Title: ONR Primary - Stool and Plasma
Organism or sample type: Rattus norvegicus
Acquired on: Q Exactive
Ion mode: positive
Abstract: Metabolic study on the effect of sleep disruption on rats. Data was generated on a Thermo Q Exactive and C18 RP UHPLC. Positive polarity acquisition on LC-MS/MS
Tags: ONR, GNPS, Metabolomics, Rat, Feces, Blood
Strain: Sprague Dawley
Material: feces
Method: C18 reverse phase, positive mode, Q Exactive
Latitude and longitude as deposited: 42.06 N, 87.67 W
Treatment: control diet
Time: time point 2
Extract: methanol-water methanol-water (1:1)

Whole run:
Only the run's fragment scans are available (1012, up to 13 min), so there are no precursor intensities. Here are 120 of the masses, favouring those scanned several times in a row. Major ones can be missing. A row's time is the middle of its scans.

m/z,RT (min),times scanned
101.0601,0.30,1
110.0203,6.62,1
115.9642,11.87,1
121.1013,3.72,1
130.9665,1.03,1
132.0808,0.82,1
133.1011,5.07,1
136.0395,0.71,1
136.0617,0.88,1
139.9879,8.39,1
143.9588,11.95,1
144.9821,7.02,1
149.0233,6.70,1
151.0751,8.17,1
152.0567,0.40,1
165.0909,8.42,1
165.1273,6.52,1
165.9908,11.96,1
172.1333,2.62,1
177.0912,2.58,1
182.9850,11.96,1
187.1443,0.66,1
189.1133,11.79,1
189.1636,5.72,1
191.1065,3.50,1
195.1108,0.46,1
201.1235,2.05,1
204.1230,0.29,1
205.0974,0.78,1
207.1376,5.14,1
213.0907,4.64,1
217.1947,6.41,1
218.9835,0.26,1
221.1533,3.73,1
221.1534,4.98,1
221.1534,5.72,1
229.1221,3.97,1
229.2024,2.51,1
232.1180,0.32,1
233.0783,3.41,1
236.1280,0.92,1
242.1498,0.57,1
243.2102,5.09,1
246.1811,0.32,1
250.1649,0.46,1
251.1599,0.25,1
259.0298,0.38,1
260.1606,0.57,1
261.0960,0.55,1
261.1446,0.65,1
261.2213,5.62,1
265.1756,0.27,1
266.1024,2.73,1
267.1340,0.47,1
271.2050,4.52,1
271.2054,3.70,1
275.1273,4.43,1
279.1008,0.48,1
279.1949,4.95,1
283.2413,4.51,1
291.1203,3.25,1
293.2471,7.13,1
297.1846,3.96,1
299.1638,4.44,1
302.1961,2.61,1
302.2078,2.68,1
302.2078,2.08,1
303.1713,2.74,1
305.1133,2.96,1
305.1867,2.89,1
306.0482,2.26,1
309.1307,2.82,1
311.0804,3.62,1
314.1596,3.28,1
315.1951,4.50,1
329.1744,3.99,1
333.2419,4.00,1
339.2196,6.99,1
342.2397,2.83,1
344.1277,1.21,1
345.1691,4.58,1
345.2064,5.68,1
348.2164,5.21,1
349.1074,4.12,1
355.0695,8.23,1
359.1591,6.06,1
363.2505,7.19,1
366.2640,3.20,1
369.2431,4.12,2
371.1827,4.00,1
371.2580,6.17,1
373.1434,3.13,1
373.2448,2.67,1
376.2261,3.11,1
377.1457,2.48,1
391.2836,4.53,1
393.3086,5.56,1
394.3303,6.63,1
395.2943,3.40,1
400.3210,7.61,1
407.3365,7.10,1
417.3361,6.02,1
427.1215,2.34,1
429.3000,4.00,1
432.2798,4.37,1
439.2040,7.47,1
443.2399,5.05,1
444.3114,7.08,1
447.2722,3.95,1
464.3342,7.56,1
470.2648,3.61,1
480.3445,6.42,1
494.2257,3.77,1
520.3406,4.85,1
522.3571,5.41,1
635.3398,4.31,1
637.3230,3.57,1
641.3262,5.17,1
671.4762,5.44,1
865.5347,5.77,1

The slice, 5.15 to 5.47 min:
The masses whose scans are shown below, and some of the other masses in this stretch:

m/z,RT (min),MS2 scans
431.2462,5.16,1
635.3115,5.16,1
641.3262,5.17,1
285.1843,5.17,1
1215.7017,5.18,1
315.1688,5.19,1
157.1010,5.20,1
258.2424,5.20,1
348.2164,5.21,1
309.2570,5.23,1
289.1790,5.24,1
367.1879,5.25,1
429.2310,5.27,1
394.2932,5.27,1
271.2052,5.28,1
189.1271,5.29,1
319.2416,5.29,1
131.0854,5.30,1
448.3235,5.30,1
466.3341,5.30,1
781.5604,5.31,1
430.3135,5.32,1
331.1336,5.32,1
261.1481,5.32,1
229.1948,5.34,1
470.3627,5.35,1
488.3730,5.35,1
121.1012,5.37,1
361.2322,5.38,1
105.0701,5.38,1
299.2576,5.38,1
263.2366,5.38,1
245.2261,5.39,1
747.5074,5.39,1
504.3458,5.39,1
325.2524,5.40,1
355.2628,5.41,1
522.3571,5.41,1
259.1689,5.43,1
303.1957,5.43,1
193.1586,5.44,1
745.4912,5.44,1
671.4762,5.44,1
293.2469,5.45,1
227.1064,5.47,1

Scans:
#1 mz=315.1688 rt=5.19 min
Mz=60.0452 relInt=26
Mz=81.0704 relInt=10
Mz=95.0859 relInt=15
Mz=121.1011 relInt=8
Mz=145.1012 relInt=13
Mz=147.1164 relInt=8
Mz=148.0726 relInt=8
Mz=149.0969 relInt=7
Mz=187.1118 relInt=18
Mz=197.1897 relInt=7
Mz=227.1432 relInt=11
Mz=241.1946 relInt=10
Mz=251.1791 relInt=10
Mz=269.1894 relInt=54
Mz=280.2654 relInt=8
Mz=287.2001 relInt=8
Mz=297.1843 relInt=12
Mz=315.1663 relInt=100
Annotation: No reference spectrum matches. Formula: undetermined. Small ions: 149.0969 C10H13O+, 147.1164 C11H15+, 145.1012 C11H13+, 121.1011 C9H13+, 95.0859 C7H11+, 81.0704 C6H9+.

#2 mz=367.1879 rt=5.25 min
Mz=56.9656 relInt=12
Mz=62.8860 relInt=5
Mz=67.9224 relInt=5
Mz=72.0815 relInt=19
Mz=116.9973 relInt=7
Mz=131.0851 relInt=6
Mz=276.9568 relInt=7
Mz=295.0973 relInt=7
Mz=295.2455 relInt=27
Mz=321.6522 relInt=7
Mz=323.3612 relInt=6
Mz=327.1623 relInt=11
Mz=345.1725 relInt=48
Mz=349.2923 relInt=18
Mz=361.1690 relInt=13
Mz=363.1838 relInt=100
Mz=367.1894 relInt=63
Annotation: Best ion formula, uncertain: C21H28NaO4+. A better scan would help confirm this. Some main peaks are unassigned, so the spectrum may be mixed.

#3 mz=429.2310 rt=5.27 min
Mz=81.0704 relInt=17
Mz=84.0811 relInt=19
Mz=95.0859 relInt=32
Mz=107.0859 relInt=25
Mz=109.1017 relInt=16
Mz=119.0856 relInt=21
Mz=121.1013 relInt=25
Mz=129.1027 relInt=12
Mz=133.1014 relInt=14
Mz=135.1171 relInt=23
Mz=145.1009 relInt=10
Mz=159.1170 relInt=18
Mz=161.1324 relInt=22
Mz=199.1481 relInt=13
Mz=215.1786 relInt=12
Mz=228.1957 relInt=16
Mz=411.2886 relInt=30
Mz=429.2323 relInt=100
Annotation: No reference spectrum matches. Formula: undetermined. Small ions: 161.1324 C12H17+, 159.1170 C12H15+, 145.1009 C11H13+, 135.1171 C10H15+, 133.1014 C10H13+, 129.1027 C6H13N2O+, 121.1013 C9H13+, 119.0856 C9H11+, 109.1017 C8H13+, 107.0859 C8H11+, 95.0859 C7H11+, 84.0811 C5H10N+, 81.0704 C6H9+.

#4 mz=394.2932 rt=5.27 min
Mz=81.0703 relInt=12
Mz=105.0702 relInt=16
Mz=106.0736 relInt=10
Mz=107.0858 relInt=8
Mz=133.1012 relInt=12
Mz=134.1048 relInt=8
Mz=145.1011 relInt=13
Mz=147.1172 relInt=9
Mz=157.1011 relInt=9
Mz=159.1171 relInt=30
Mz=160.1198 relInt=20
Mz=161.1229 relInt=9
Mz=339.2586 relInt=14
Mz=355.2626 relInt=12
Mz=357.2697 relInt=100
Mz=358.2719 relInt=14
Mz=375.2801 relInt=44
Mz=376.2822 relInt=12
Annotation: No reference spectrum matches. Formula: undetermined. Small ions: 159.1171 C12H15+, 157.1011 C12H13+, 147.1172 C11H15+, 145.1011 C11H13+, 133.1012 C10H13+, 107.0858 C8H11+, 105.0702 C8H9+, 81.0703 C6H9+.

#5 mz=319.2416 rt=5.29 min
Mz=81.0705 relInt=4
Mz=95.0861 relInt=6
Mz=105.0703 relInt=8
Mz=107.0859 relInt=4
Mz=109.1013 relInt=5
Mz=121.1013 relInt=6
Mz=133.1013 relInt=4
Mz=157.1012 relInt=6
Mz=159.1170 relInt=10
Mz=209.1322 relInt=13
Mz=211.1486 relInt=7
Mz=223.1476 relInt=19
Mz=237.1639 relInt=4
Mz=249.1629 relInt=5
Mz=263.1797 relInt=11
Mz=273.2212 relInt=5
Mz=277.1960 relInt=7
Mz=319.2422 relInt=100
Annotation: Best ion formula, uncertain: C24H31+. Confidence 0.77.
Annotated peaks:
  m/z 81.0705 C6H9+
  m/z 95.0861 C7H11+
  m/z 105.0703 C8H9+
  m/z 107.0859 C8H11+
  m/z 109.1013 C8H13+
  m/z 121.1013 C9H13+
  m/z 133.1013 C10H13+
  m/z 157.1012 C12H13+
  m/z 159.1170 C12H15+
  m/z 209.1322 C16H17+
  m/z 211.1486 C16H19+
  m/z 223.1476 C17H19+ loss of C7H12
  m/z 237.1639 C18H21+ loss of C6H10
  m/z 263.1797 C20H23+ loss of C4H8
  m/z 277.1960 C21H25+ loss of C3H6
  m/z 319.2422 C24H31+ precursor

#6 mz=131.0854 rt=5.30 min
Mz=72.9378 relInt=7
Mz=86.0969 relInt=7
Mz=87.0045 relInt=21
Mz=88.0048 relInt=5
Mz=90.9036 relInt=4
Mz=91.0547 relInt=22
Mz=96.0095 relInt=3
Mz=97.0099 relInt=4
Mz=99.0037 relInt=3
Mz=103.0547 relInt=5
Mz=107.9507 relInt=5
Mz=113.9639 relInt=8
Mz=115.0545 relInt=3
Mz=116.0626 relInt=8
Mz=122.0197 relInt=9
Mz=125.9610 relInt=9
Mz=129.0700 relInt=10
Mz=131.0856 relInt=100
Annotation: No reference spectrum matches. Formula: undetermined. Losses from the precursor: C2H4 to 103.0547. Small ions: 129.0700 C10H9+, 115.0545 C9H7+, 103.0547 C8H7+, 91.0547 C7H7+.

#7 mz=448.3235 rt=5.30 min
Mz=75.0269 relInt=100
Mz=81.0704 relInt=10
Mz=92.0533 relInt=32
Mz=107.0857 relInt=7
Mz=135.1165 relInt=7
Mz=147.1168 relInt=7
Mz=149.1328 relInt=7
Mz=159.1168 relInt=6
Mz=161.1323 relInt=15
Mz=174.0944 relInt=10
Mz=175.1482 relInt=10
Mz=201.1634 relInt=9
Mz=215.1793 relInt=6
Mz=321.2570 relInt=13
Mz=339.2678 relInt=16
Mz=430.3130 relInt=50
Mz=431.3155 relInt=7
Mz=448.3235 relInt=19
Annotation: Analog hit: Met-HDCA | CSCCC(NC(=O)CCC(C)C1CCC2C3CC(O)C4CC(O)CCC4(C)C3CCC12C)C(=O)O | [M+H-H2O]+ | delta -58.0055 | -C2H2O2. Ion formula C27H46NO2S+. Treat the relationship as a lead only.
Annotated peaks:
  m/z 75.0269 C3H7S+
  m/z 81.0704 C6H9+
  m/z 92.0533 C3H10NS+
  m/z 107.0857 C8H11+
  m/z 135.1165 C10H15+
  m/z 147.1168 C11H15+
  m/z 149.1328 C11H17+
  m/z 159.1168 C12H15+
  m/z 161.1323 C12H17+
  m/z 174.0944 C8H16NOS+
  m/z 175.1482 C13H19+
  m/z 201.1634 C15H21+
  m/z 215.1793 C16H23+
  m/z 321.2570 C24H33+
  m/z 339.2678 C24H35O+
  m/z 430.3130 C27H44NOS+ loss of H2O
  m/z 448.3235 C27H46NO2S+ precursor

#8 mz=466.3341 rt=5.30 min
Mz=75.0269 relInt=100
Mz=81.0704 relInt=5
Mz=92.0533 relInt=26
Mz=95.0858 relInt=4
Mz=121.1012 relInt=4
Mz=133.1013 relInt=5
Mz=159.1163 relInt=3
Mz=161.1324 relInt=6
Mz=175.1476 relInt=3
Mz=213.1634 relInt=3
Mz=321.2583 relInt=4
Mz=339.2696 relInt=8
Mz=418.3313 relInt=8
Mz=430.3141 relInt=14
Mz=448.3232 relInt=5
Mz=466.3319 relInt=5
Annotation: Tentatively CSCCNC(=O)CCC(C)C1CCC2C3CCC4CC(O)CCC4(C)C3CC(O)C12C or a related isomer (C27H47NO3S, [M+H]+). Confidence 0.52.
Annotated peaks:
  m/z 75.0269 C3H7S+
  m/z 81.0704 C6H9+
  m/z 92.0533 C3H10NS+
  m/z 133.1013 C10H13+
  m/z 161.1324 C12H17+
  m/z 321.2583 C24H33+
  m/z 339.2696 C24H35O+
  m/z 418.3313 C26H44NO3+ loss of CH4S
  m/z 430.3141 C27H44NOS+ loss of 2 H2O
  m/z 448.3232 C27H46NO2S+ loss of H2O
  m/z 466.3319 C27H48NO3S+ precursor
Structure candidates for C27H47NO3S [M+H]+, most likely first:
  CSCCNC(=O)CCC(C)C1CCC2C3CCC4CC(O)CCC4(C)C3CC(O)C12C 0.31
  CSCCNC(=O)CCC(C)C1CCC2C3C(O)CC4CC(O)CCC4(C)C3CCC12C 0.19
  none of these 0.50

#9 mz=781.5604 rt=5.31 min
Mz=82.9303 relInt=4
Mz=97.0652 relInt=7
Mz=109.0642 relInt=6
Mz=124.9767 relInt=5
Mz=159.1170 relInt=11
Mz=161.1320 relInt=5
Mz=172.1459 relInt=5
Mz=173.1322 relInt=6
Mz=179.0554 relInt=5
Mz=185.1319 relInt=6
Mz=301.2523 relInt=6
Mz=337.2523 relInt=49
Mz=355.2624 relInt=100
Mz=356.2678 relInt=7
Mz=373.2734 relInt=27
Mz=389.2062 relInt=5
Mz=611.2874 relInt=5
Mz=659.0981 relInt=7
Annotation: Ion formula C48H77O8+; adduct and structure open. Confidence 1.00.
Annotated peaks:
  m/z 97.0652 C6H9O+
  m/z 109.0642 C7H9O+
  m/z 159.1170 C12H15+
  m/z 161.1320 C12H17+
  m/z 173.1322 C13H17+
  m/z 179.0554 C6H11O6+
  m/z 185.1319 C14H17+
  m/z 301.2523 C21H33O+
  m/z 337.2523 C24H33O+
  m/z 355.2624 C24H35O2+
  m/z 373.2734 C24H37O3+

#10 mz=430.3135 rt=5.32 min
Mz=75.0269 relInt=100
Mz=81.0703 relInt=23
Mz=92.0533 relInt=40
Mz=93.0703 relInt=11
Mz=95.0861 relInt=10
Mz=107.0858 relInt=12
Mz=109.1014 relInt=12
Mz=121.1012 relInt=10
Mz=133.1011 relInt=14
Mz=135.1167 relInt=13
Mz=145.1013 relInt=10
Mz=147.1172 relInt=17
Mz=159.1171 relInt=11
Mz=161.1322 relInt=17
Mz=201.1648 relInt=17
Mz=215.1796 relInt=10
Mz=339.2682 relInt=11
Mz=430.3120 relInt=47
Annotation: Elutes with scan 8, and the two masses fit one molecule, C27H47NO3S, as [M+H]+ there and [M+H-2H2O]+ here. So this ion is probably C27H44NOS+.
Annotated peaks:
  m/z 75.0269 C3H7S+
  m/z 81.0703 C6H9+
  m/z 92.0533 C3H10NS+
  m/z 93.0703 C7H9+
  m/z 95.0861 C7H11+
  m/z 107.0858 C8H11+
  m/z 109.1014 C8H13+
  m/z 121.1012 C9H13+
  m/z 133.1011 C10H13+
  m/z 135.1167 C10H15+
  m/z 145.1013 C11H13+
  m/z 147.1172 C11H15+
  m/z 159.1171 C12H15+
  m/z 161.1322 C12H17+
  m/z 201.1648 C15H21+
  m/z 215.1796 C16H23+
  m/z 339.2682 C24H35O+ loss of C3H9NS
  m/z 430.3120 C27H44NOS+ precursor

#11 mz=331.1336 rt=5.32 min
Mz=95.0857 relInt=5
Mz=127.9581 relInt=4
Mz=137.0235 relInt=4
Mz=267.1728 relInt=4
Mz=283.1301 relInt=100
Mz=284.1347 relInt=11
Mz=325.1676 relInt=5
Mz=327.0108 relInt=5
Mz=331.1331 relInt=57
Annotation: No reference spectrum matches. Formula: undetermined. Losses from the precursor: CH4S to 283.1301. Small ions: 95.0857 C7H11+.

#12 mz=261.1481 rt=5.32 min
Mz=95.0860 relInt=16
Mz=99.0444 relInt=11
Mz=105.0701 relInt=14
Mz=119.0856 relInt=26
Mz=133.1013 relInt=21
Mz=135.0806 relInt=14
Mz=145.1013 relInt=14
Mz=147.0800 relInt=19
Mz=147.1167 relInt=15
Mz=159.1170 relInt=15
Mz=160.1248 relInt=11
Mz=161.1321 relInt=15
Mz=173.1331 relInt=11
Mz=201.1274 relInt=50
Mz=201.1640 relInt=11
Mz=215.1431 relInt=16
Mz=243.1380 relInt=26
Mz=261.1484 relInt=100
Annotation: Ion formula C16H21O3+; adduct and structure open. Confidence 0.99.
Annotated peaks:
  m/z 95.0860 C7H11+
  m/z 99.0444 C5H7O2+
  m/z 105.0701 C8H9+
  m/z 119.0856 C9H11+
  m/z 133.1013 C10H13+
  m/z 135.0806 C9H11O+
  m/z 145.1013 C11H13+
  m/z 147.0800 C10H11O+
  m/z 147.1167 C11H15+
  m/z 159.1170 C12H15+
  m/z 160.1248 C12H16+•
  m/z 161.1321 C12H17+
  m/z 173.1331 C13H17+ loss of C3H4O3
  m/z 201.1274 C14H17O+ loss of C2H4O2
  m/z 215.1431 C15H19O+ loss of CH2O2
  m/z 243.1380 C16H19O2+ loss of H2O
  m/z 261.1484 C16H21O3+ precursor

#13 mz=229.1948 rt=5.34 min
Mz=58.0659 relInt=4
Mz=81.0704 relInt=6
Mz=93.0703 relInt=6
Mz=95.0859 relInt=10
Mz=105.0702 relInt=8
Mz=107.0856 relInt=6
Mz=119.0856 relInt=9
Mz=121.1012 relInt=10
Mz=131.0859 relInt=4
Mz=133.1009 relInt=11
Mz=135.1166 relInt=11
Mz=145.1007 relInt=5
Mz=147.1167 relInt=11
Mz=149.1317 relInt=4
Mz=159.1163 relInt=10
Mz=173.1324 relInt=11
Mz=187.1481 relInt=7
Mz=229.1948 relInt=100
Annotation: Ion formula C17H25+; adduct and structure open. Confidence 0.99.
Annotated peaks:
  m/z 81.0704 C6H9+
  m/z 93.0703 C7H9+
  m/z 95.0859 C7H11+
  m/z 105.0702 C8H9+
  m/z 107.0856 C8H11+
  m/z 119.0856 C9H11+
  m/z 121.1012 C9H13+
  m/z 131.0859 C10H11+ loss of C7H14
  m/z 133.1009 C10H13+ loss of C7H12
  m/z 135.1166 C10H15+ loss of C7H10
  m/z 145.1007 C11H13+ loss of C6H12
  m/z 147.1167 C11H15+ loss of C6H10
  m/z 149.1317 C11H17+ loss of C6H8
  m/z 159.1163 C12H15+ loss of C5H10
  m/z 173.1324 C13H17+ loss of C4H8
  m/z 187.1481 C14H19+ loss of C3H6
  m/z 229.1948 C17H25+ precursor

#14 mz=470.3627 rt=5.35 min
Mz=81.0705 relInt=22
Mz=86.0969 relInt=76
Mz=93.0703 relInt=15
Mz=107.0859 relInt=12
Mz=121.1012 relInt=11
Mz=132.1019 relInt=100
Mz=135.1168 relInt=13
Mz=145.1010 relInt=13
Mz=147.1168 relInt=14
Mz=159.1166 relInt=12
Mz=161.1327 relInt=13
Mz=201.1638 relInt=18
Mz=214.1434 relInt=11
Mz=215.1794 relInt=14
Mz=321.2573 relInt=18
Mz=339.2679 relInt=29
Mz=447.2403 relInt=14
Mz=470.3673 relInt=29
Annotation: Ion formula C30H48NO3+; adduct and structure open. Confidence 1.00. Class: Steroids and steroid derivatives.
Annotated peaks:
  m/z 81.0705 C6H9+
  m/z 86.0969 C5H12N+
  m/z 93.0703 C7H9+
  m/z 107.0859 C8H11+
  m/z 121.1012 C9H13+
  m/z 132.1019 C6H14NO2+
  m/z 135.1168 C10H15+
  m/z 145.1010 C11H13+
  m/z 147.1168 C11H15+
  m/z 159.1166 C12H15+
  m/z 161.1327 C12H17+
  m/z 201.1638 C15H21+
  m/z 214.1434 C11H20NO3+
  m/z 215.1794 C16H23+
  m/z 321.2573 C24H33+
  m/z 339.2679 C24H35O+
  m/z 470.3673 C30H48NO3+ precursor

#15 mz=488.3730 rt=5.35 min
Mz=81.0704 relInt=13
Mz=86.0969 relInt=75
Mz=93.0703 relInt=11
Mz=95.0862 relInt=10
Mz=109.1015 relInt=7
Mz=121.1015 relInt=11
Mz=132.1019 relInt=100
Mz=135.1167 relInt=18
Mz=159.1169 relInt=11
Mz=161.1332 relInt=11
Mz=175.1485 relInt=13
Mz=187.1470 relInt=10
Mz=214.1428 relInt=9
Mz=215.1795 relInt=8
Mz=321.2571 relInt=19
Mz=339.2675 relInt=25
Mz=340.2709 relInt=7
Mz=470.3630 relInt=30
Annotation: Ion formula C30H50NO4+; adduct and structure open. Confidence 1.00.
Annotated peaks:
  m/z 81.0704 C6H9+
  m/z 86.0969 C5H12N+
  m/z 93.0703 C7H9+
  m/z 95.0862 C7H11+
  m/z 109.1015 C8H13+
  m/z 121.1015 C9H13+
  m/z 132.1019 C6H14NO2+
  m/z 135.1167 C10H15+
  m/z 159.1169 C12H15+
  m/z 161.1332 C12H17+
  m/z 175.1485 C13H19+
  m/z 215.1795 C16H23+
  m/z 339.2675 C24H35O+
  m/z 470.3630 C30H48NO3+ loss of H2O

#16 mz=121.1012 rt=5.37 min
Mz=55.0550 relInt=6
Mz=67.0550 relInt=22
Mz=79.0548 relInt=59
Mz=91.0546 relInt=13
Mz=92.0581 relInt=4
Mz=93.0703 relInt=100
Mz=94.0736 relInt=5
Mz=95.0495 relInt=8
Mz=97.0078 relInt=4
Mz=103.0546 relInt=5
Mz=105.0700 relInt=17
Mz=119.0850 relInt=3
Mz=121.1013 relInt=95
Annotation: Ion formula C9H13+; adduct and structure open. Confidence 1.00.
Annotated peaks:
  m/z 55.0550 C4H7+ loss of C5H6
  m/z 67.0550 C5H7+ loss of C4H6
  m/z 79.0548 C6H7+ loss of C3H6
  m/z 91.0546 C7H7+ loss of C2H6
  m/z 93.0703 C7H9+ loss of C2H4
  m/z 105.0700 C8H9+ loss of CH4
  m/z 121.1013 C9H13+ precursor

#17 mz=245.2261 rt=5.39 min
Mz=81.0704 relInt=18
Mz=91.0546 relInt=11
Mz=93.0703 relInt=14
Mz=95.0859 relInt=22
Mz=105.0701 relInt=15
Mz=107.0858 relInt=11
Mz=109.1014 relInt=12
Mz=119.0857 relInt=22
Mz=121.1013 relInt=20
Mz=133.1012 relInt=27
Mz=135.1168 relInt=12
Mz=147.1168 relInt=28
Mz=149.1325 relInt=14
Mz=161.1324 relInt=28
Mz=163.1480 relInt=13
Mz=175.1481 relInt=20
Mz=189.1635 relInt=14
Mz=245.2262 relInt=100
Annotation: Ion formula C18H29+; adduct and structure open. Confidence 1.00.
Annotated peaks:
  m/z 81.0704 C6H9+
  m/z 91.0546 C7H7+
  m/z 93.0703 C7H9+
  m/z 95.0859 C7H11+
  m/z 105.0701 C8H9+
  m/z 107.0858 C8H11+
  m/z 109.1014 C8H13+
  m/z 119.0857 C9H11+
  m/z 121.1013 C9H13+
  m/z 133.1012 C10H13+
  m/z 135.1168 C10H15+
  m/z 147.1168 C11H15+ loss of C7H14
  m/z 149.1325 C11H17+ loss of C7H12
  m/z 161.1324 C12H17+ loss of C6H12
  m/z 163.1480 C12H19+ loss of C6H10
  m/z 175.1481 C13H19+ loss of C5H10
  m/z 189.1635 C14H21+ loss of C4H8
  m/z 245.2262 C18H29+ precursor

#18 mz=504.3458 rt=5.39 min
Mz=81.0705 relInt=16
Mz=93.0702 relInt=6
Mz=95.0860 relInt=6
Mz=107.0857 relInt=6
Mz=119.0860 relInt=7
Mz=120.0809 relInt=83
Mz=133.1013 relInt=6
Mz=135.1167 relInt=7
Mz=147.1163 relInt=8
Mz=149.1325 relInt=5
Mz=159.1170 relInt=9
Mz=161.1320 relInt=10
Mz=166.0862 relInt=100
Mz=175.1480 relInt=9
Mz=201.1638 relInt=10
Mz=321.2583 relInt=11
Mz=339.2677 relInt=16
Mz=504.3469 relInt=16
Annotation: Ion formula C33H46NO3+; adduct and structure open. Confidence 1.00.
Annotated peaks:
  m/z 81.0705 C6H9+
  m/z 93.0702 C7H9+
  m/z 95.0860 C7H11+
  m/z 107.0857 C8H11+
  m/z 119.0860 C9H11+
  m/z 120.0809 C8H10N+
  m/z 133.1013 C10H13+
  m/z 135.1167 C10H15+
  m/z 147.1163 C11H15+
  m/z 149.1325 C11H17+
  m/z 159.1170 C12H15+
  m/z 161.1320 C12H17+
  m/z 166.0862 C9H12NO2+
  m/z 175.1480 C13H19+
  m/z 201.1638 C15H21+
  m/z 321.2583 C24H33+
  m/z 339.2677 C24H35O+
  m/z 504.3469 C33H46NO3+ precursor

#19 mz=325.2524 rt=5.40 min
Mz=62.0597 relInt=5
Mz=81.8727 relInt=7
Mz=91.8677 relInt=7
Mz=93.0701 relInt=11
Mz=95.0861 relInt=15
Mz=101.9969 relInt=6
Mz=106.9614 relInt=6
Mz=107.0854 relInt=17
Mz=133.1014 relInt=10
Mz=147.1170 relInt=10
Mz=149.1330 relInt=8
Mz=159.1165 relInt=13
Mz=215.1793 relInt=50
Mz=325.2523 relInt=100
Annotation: Best ion formula, uncertain: C23H33O+. Confidence 0.79.
Annotated peaks:
  m/z 93.0701 C7H9+
  m/z 95.0861 C7H11+
  m/z 107.0854 C8H11+
  m/z 133.1014 C10H13+
  m/z 147.1170 C11H15+
  m/z 149.1330 C11H17+
  m/z 159.1165 C12H15+
  m/z 215.1793 C16H23+
  m/z 325.2523 C23H33O+ precursor

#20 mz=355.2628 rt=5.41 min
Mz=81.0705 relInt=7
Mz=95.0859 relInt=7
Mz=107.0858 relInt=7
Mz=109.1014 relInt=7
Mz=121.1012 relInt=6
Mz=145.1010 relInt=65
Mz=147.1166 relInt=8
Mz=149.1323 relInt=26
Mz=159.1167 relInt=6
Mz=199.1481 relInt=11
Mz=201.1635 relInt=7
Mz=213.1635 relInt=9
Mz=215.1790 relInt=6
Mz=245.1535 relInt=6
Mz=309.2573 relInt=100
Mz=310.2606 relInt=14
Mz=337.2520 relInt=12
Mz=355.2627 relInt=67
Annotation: Ion formula C24H35O2+; adduct and structure open. Confidence 1.00. Class: Steroids and steroid derivatives.
Annotated peaks:
  m/z 81.0705 C6H9+
  m/z 95.0859 C7H11+
  m/z 107.0858 C8H11+
  m/z 109.1014 C8H13+
  m/z 121.1012 C9H13+
  m/z 145.1010 C11H13+
  m/z 147.1166 C11H15+
  m/z 149.1323 C11H17+
  m/z 159.1167 C12H15+
  m/z 199.1481 C15H19+
  m/z 201.1635 C15H21+
  m/z 213.1635 C16H21+
  m/z 215.1790 C16H23+
  m/z 245.1535 C16H21O2+
  m/z 309.2573 C23H33+ loss of CH2O2
  m/z 337.2520 C24H33O+ loss of H2O
  m/z 355.2627 C24H35O2+ precursor

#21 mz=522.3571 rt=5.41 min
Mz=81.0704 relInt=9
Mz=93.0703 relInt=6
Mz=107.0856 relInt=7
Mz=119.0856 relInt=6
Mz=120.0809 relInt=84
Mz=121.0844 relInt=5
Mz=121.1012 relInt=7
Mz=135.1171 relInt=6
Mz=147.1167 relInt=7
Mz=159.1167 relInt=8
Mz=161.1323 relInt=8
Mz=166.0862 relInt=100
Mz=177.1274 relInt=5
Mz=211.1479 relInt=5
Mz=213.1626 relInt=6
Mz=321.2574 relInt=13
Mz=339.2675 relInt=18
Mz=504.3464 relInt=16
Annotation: Neutral formula C33H49NO5 ([M+H-H2O]+); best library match Phenylalanine conjugated chenodeoxycholic acid, SMILES CC(CCC(=O)NC(Cc1ccccc1)C(=O)O)C1CCC2C3C(O)CC4CC(O)CCC4(C)C3CCC12C. Ambiguous: Phe-HDCA (CC(CCC(=O)NC(Cc1ccccc1)C(=O)O)C1CCC2C3CC(O)C4CC(O)CCC4(C)C3CCC12C) fits too.
Annotated peaks:
  m/z 81.0704 C6H9+
  m/z 93.0703 C7H9+
  m/z 107.0856 C8H11+
  m/z 119.0856 C9H11+
  m/z 120.0809 C8H10N+
  m/z 121.1012 C9H13+
  m/z 135.1171 C10H15+
  m/z 147.1167 C11H15+
  m/z 159.1167 C12H15+
  m/z 161.1323 C12H17+
  m/z 166.0862 C9H12NO2+
  m/z 177.1274 C12H17O+
  m/z 211.1479 C16H19+
  m/z 321.2574 C24H33+
  m/z 339.2675 C24H35O+
  m/z 504.3464 C33H46NO3+ loss of H2O

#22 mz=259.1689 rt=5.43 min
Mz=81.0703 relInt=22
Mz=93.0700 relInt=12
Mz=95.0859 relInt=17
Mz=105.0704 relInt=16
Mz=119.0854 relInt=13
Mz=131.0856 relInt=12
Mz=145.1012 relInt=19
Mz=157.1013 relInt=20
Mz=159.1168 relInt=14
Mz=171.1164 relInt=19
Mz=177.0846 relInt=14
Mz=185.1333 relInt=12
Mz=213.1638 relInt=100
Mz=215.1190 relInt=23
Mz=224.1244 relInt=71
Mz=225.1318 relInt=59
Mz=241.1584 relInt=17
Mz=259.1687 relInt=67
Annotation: Ion formula C17H23O2+; adduct and structure open. Confidence 0.99.
Annotated peaks:
  m/z 81.0703 C6H9+
  m/z 93.0700 C7H9+
  m/z 95.0859 C7H11+
  m/z 105.0704 C8H9+
  m/z 119.0854 C9H11+
  m/z 131.0856 C10H11+
  m/z 145.1012 C11H13+
  m/z 157.1013 C12H13+
  m/z 159.1168 C12H15+
  m/z 171.1164 C13H15+ loss of C4H8O2
  m/z 185.1333 C14H17+ loss of C3H6O2
  m/z 213.1638 C16H21+ loss of CH2O2
  m/z 241.1584 C17H21O+ loss of H2O
  m/z 259.1687 C17H23O2+ precursor

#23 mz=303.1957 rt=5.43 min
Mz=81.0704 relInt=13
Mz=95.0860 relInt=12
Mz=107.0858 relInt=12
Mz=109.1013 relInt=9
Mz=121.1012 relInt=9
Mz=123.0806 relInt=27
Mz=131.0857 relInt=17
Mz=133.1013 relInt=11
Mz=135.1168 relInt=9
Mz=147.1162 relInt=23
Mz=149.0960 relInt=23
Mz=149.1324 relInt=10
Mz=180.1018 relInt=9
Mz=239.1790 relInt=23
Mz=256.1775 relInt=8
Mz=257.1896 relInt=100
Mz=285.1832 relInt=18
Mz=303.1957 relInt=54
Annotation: C19H27O3+; most likely C19H26O3 as [M+H]+. No structure assigned. Confidence 0.91.
Annotated peaks:
  m/z 81.0704 C6H9+
  m/z 95.0860 C7H11+
  m/z 107.0858 C8H11+
  m/z 109.1013 C8H13+
  m/z 121.1012 C9H13+
  m/z 123.0806 C8H11O+
  m/z 131.0857 C10H11+
  m/z 133.1013 C10H13+
  m/z 135.1168 C10H15+
  m/z 147.1162 C11H15+
  m/z 149.0960 C10H13O+
  m/z 149.1324 C11H17+
  m/z 239.1790 C18H23+ loss of CH2O2 + H2O
  m/z 257.1896 C18H25O+ loss of CH2O2
  m/z 303.1957 C19H27O3+ precursor
Structure candidates for C19H26O3 [M+H]+, most likely first:
  CC12CCCC3(OC1=O)C2CCC12CC(=O)C(CCC13C)C2 0.13
  CC12CCCC3(COC1=O)C1CCC4CC1(CCC23)CC4=O 0.11
  none of these 0.76

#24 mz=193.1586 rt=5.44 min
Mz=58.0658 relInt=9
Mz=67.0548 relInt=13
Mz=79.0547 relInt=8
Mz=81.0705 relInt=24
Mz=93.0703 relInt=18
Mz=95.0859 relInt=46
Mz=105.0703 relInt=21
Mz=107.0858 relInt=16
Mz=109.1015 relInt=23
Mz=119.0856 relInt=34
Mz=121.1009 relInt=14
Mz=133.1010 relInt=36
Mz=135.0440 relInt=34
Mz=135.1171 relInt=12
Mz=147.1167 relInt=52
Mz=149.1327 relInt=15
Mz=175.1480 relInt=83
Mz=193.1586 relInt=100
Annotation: Ion formula C13H21O+; adduct and structure open. Confidence 1.00.
Annotated peaks:
  m/z 67.0548 C5H7+
  m/z 79.0547 C6H7+
  m/z 81.0705 C6H9+
  m/z 93.0703 C7H9+
  m/z 95.0859 C7H11+ loss of C6H10O
  m/z 105.0703 C8H9+ loss of C5H12O
  m/z 107.0858 C8H11+ loss of C5H10O
  m/z 109.1015 C8H13+ loss of C5H8O
  m/z 119.0856 C9H11+ loss of C4H10O
  m/z 121.1009 C9H13+ loss of C4H8O
  m/z 133.1010 C10H13+ loss of C3H8O
  m/z 135.1171 C10H15+ loss of C3H6O
  m/z 147.1167 C11H15+ loss of C2H6O
  m/z 149.1327 C11H17+ loss of C2H4O
  m/z 175.1480 C13H19+ loss of H2O
  m/z 193.1586 C13H21O+ precursor

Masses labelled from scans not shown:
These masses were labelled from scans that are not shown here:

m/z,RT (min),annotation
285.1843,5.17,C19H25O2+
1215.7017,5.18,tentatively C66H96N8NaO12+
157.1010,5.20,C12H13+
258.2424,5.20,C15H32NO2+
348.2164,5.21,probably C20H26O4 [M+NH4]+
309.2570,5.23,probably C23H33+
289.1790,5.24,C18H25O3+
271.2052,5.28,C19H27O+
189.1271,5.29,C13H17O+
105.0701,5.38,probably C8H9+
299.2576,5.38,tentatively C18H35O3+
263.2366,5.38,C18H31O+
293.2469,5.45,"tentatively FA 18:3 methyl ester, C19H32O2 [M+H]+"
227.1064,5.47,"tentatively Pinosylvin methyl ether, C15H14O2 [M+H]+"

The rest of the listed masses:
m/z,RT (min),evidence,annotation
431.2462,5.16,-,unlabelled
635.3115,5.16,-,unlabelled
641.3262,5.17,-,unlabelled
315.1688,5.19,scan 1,unlabelled
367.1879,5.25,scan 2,tentatively C21H28NaO4+ (the spectrum may be mixed)
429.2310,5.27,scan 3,unlabelled
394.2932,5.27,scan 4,unlabelled
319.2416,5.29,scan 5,tentatively C24H31+
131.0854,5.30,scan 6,unlabelled
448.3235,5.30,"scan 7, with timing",probably [M+H-H2O]+ of the molecule that gives 466.3341 (C27H47NO3S)
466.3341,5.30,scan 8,"tentatively CSCCNC(=O)CCC(C)C1CCC2C3CCC4CC(O)CCC4(C)C3CC(O)C12C or an isomer, C27H47NO3S [M+H]+"
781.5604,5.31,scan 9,C48H77O8+
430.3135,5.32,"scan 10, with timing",probably [M+H-2H2O]+ of the molecule that gives 466.3341 (C27H47NO3S)
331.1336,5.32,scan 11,unlabelled
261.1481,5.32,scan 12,C16H21O3+
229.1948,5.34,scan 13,C17H25+
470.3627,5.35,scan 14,C30H48NO3+
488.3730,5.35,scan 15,C30H50NO4+
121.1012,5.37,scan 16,C9H13+
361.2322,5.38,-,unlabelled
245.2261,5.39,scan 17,C18H29+
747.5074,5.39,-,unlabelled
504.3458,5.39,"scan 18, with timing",probably [M+H-2H2O]+ of the molecule that gives 522.3571 (C33H49NO5)
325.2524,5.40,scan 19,tentatively C23H33O+
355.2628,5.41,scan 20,C24H35O2+
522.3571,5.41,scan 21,"putatively Phenylalanine conjugated chenodeoxycholic acid or an isomer, C33H49NO5 [M+H-H2O]+"
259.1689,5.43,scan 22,C17H23O2+
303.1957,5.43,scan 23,probably C19H26O3 [M+H]+
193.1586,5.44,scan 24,C13H21O+
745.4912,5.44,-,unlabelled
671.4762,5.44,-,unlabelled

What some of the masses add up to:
- At 5.30 min, 3 masses probably come from one molecule, tentatively CSCCNC(=O)CCC(C)C1CCC2C3CCC4CC(O)CCC4(C)C3CC(O)C12C or an isomer (C27H47NO3S): 466.3341 [M+H]+, 448.3235 [M+H-H2O]+ and 430.3135 [M+H-2H2O]+.
- At 5.41 min, 2 masses probably come from one molecule, putatively Phenylalanine conjugated chenodeoxycholic acid or an isomer (C33H49NO5): 522.3571 [M+H-H2O]+ and 504.3458 [M+H-2H2O]+.